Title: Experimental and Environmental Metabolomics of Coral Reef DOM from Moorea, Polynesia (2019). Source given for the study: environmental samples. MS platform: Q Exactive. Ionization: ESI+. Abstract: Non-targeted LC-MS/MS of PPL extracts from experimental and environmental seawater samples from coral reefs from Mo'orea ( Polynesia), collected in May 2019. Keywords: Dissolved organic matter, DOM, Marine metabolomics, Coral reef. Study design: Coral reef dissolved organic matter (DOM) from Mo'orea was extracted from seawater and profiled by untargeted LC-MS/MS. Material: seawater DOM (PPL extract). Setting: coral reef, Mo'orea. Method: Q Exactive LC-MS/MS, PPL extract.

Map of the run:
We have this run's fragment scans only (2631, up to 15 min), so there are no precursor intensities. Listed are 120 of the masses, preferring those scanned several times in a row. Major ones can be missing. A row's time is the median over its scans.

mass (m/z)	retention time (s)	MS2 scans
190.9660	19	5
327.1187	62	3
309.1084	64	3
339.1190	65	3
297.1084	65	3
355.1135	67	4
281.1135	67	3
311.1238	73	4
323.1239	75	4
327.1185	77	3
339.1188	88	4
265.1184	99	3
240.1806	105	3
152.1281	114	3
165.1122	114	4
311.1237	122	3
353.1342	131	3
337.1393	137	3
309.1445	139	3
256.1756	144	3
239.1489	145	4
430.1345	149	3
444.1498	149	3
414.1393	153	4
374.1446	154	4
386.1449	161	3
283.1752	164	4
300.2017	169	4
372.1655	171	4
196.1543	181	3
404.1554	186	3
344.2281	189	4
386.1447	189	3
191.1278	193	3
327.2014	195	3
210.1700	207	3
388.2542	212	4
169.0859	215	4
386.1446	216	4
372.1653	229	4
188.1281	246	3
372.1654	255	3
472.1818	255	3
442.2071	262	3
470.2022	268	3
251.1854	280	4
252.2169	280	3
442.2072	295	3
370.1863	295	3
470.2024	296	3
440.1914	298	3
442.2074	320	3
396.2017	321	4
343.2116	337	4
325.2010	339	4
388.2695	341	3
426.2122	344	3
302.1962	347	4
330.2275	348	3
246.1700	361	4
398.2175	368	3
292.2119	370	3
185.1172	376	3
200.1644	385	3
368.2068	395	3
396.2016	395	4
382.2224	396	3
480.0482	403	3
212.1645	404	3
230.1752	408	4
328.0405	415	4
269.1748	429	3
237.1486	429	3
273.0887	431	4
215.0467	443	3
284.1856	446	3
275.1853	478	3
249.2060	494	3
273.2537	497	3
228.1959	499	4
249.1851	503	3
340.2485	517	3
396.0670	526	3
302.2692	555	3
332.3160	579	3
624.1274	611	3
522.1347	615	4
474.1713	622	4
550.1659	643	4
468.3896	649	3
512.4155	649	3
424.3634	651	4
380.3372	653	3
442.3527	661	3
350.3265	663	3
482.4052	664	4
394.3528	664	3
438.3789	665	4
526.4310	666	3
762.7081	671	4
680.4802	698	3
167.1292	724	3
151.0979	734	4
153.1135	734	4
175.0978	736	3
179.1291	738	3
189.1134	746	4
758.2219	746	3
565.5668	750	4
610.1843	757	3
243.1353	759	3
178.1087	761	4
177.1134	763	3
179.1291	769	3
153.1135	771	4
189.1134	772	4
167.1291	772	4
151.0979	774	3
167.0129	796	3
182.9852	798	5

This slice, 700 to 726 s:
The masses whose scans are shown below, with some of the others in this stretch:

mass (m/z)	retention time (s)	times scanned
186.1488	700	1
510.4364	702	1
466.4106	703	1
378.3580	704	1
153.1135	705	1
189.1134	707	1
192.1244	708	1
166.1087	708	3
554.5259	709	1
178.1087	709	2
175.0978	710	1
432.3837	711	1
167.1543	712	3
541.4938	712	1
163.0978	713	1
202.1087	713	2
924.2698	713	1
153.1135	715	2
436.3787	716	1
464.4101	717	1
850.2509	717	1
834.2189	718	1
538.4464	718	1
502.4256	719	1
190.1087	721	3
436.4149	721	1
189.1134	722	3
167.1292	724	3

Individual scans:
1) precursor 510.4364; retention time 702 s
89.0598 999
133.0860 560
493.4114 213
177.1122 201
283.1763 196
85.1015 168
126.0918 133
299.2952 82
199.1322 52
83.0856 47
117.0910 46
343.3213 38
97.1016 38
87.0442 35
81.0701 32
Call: Ion C27H60NO7+, likely [M+NH4]+ of C27H56O7; structure open. Estimated probability 0.97. Class: Organooxygen compounds.
Peak formulas, by exact mass: 83.0856 C6H11+ | 85.1015 C6H13+ | 117.0910 C6H13O2+ | 199.1322 C11H19O3+ | 283.1763 C12H27O7+ | 493.4114 C27H57O7+ (NH3 lost)
Possible structures for C27H56O7 [M+NH4]+ (probability): CCCCCCCCCCCCCCCOCCOCCOCCOCCOCCOCCO, p=50% | not listed, p=50%

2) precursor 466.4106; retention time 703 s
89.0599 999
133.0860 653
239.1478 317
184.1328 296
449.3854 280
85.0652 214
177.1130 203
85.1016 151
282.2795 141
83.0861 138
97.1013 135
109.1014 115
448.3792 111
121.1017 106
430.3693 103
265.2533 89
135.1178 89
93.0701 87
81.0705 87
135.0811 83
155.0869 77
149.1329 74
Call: The ion is C25H56NO6+. Estimated probability 0.99.
Peak formulas, by exact mass: 81.0705 C6H9+ | 83.0861 C6H11+ | 85.0652 C5H9O+ | 85.1016 C6H13+ | 93.0701 C7H9+ | 97.1013 C7H13+ | 109.1014 C8H13+ | 121.1017 C9H13+ | 135.0811 C9H11O+ | 135.1178 C10H15+ | 149.1329 C11H17+ | 184.1328 C10H18NO2+

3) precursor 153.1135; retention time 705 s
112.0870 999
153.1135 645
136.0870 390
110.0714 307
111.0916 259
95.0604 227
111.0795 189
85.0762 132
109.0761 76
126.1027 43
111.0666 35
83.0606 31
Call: The ion is C7H13N4+. Estimated probability 1.00.
Peak formulas, by exact mass: 85.0762 C4H9N2+ (C3H4N2 lost) | 95.0604 C5H7N2+ (C2H6N2 lost) | 109.0761 C6H9N2+ (CH4N2 lost) | 110.0714 C5H8N3+ (C2H5N lost) | 111.0916 C6H11N2+ (CH2N2 lost) | 112.0870 C5H10N3+ (C2H3N lost) | 126.1027 C6H12N3+ (HCN lost) | 136.0870 C7H10N3+ (NH3 lost) | 153.1135 C7H13N4+ (precursor)

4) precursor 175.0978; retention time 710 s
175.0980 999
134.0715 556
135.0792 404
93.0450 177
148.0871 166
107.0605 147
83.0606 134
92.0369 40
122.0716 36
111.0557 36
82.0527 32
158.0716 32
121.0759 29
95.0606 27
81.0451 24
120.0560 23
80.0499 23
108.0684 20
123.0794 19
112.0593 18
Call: The ion is C9H11N4+. Estimated probability 0.97.
Peak formulas, by exact mass: 80.0499 C5H6N+ (C4H5N3 lost) | 81.0451 C4H5N2+ (C5H6N2 lost) | 83.0606 C4H7N2+ (C5H4N2 lost) | 93.0450 C5H5N2+ (C4H6N2 lost) | 95.0606 C5H7N2+ (C4H4N2 lost) | 107.0605 C6H7N2+ (C3H4N2 lost) | 120.0560 C6H6N3+ (C3H5N lost) | 121.0759 C7H9N2+ (C2H2N2 lost) | 122.0716 C6H8N3+ (C3H3N lost) | 134.0715 C7H8N3+ (C2H3N lost) | 135.0792 C7H9N3+• | 148.0871 C8H10N3+ (HCN lost) | 158.0716 C9H8N3+ (NH3 lost) | 175.0980 C9H11N4+ (precursor)

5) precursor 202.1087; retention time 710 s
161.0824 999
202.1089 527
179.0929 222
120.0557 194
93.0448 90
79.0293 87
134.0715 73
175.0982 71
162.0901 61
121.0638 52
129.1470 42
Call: The ion is C10H12N5+. Estimated probability 0.99.
Peak formulas, by exact mass: 79.0293 C4H3N2+ (C6H9N3 lost) | 93.0448 C5H5N2+ (C5H7N3 lost) | 120.0557 C6H6N3+ (C4H6N2 lost) | 134.0715 C7H8N3+ (C3H4N2 lost) | 161.0824 C8H9N4+ (C2H3N lost) | 175.0982 C9H11N4+ (HCN lost) | 202.1089 C10H12N5+ (precursor)

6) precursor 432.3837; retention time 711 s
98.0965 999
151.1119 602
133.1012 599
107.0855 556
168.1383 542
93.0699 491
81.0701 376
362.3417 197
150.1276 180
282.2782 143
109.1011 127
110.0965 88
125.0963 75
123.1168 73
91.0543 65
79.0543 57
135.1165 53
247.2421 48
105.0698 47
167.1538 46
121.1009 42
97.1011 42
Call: Ion C28H50NO2+, likely [M+H]+ of C28H49NO2; structure open. Estimated probability 0.76.
Peak formulas, by exact mass: 79.0543 C6H7+ | 81.0701 C6H9+ | 91.0543 C7H7+ | 93.0699 C7H9+ | 97.1011 C7H13+ | 98.0965 C6H12N+ | 105.0698 C8H9+ | 107.0855 C8H11+ | 109.1011 C8H13+ | 110.0965 C7H12N+ | 121.1009 C9H13+ | 123.1168 C9H15+ | 125.0963 C8H13O+ | 133.1012 C10H13+ | 135.1165 C10H15+ | 150.1276 C10H16N+ | 151.1119 C10H15O+ | 168.1383 C10H18NO+ | 247.2421 C18H31+ (C10H19NO2 lost) | 362.3417 C24H44NO+ (C4H6O lost)

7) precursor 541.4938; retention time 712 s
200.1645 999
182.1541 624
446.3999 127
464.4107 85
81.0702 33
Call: Tentative composition C32H65N2O4+. Estimated probability 0.88. Class: Fatty Acyls.
Peak formulas, by exact mass: 182.1541 C11H20NO+ | 200.1645 C11H22NO2+ | 446.3999 C29H52NO2+ | 464.4107 C29H54NO3+

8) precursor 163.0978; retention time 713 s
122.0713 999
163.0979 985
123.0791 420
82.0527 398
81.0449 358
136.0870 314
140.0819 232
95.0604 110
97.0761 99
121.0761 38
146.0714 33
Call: The ion is C8H11N4+. Estimated probability 1.00.
Peak formulas, by exact mass: 81.0449 C4H5N2+ (C4H6N2 lost) | 95.0604 C5H7N2+ (C3H4N2 lost) | 97.0761 C5H9N2+ (C3H2N2 lost) | 122.0713 C6H8N3+ (C2H3N lost) | 123.0791 C6H9N3+• | 136.0870 C7H10N3+ (HCN lost) | 163.0979 C8H11N4+ (precursor)

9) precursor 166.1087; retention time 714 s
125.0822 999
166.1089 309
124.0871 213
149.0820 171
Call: The ion is C7H12N5+. Estimated probability 1.00.
Peak formulas, by exact mass: 124.0871 C6H10N3+ (CH2N2 lost) | 125.0822 C5H9N4+ (C2H3N lost) | 149.0820 C7H9N4+ (NH3 lost) | 166.1089 C7H12N5+ (precursor)

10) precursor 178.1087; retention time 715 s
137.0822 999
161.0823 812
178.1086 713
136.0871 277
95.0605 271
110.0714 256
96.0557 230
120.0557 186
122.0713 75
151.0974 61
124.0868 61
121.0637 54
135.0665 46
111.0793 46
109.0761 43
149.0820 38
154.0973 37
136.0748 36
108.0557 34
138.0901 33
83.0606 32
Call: The ion is C8H12N5+. Estimated probability 1.00.
Peak formulas, by exact mass: 95.0605 C5H7N2+ (C3H5N3 lost) | 96.0557 C4H6N3+ (C4H6N2 lost) | 109.0761 C6H9N2+ (C2H3N3 lost) | 110.0714 C5H8N3+ (C3H4N2 lost) | 120.0557 C6H6N3+ (C2H6N2 lost) | 122.0713 C6H8N3+ (C2H4N2 lost) | 124.0868 C6H10N3+ (C2H2N2 lost) | 135.0665 C6H7N4+ (C2H5N lost) | 136.0871 C7H10N3+ (CH2N2 lost) | 137.0822 C6H9N4+ (C2H3N lost) | 151.0974 C7H11N4+ (HCN lost) | 161.0823 C8H9N4+ (NH3 lost) | 178.1086 C8H12N5+ (precursor)

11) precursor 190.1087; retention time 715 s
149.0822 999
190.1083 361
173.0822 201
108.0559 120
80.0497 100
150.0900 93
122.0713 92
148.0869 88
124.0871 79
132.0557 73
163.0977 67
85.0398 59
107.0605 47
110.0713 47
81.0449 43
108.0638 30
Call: The ion is C9H12N5+. Estimated probability 0.99.
Peak formulas, by exact mass: 80.0497 C5H6N+ (C4H6N4 lost) | 81.0449 C4H5N2+ (C5H7N3 lost) | 107.0605 C6H7N2+ (C3H5N3 lost) | 108.0559 C5H6N3+ (C4H6N2 lost) | 110.0713 C5H8N3+ (C4H4N2 lost) | 122.0713 C6H8N3+ (C3H4N2 lost) | 124.0871 C6H10N3+ (C3H2N2 lost) | 132.0557 C7H6N3+ (C2H6N2 lost) | 148.0869 C8H10N3+ (CH2N2 lost) | 149.0822 C7H9N4+ (C2H3N lost) | 163.0977 C8H11N4+ (HCN lost) | 173.0822 C9H9N4+ (NH3 lost) | 190.1083 C9H12N5+ (precursor)

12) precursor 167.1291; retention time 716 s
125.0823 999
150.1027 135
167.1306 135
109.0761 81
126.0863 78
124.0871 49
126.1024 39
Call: Ion C8H15N4+, likely [M+H]+ of C8H14N4; structure open. Estimated probability 0.89.
Peak formulas, by exact mass: 109.0761 C6H9N2+ (C2H6N2 lost) | 124.0871 C6H10N3+ (C2H5N lost) | 125.0823 C5H9N4+ (C3H6 lost) | 150.1027 C8H12N3+ (NH3 lost) | 167.1306 C8H15N4+ (precursor)

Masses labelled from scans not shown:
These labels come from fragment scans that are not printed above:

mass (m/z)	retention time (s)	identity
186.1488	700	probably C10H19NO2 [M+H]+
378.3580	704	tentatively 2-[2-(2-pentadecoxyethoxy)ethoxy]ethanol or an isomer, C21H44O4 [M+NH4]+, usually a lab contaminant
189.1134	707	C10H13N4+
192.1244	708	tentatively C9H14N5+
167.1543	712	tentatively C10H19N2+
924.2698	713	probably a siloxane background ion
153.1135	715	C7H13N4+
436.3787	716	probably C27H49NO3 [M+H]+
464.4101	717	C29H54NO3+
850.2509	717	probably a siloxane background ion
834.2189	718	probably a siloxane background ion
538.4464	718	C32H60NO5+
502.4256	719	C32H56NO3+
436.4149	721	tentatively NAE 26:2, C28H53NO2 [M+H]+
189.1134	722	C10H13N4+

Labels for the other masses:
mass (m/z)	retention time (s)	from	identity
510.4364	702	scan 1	probably C27H56O7 [M+NH4]+
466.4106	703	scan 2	C25H56NO6+
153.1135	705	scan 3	C7H13N4+
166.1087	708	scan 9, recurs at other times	C7H12N5+ (perhaps background, or a peak's tail)
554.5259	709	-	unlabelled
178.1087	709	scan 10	C8H12N5+
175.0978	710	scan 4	C9H11N4+
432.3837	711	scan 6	probably C28H49NO2 [M+H]+
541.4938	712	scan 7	tentatively C32H65N2O4+
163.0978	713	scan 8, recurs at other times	C8H11N4+ (perhaps background, or a peak's tail)
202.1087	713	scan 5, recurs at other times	C10H12N5+ (perhaps background, or a peak's tail)
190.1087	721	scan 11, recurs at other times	C9H12N5+ (perhaps background, or a peak's tail)
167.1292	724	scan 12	probably C8H14N4 [M+H]+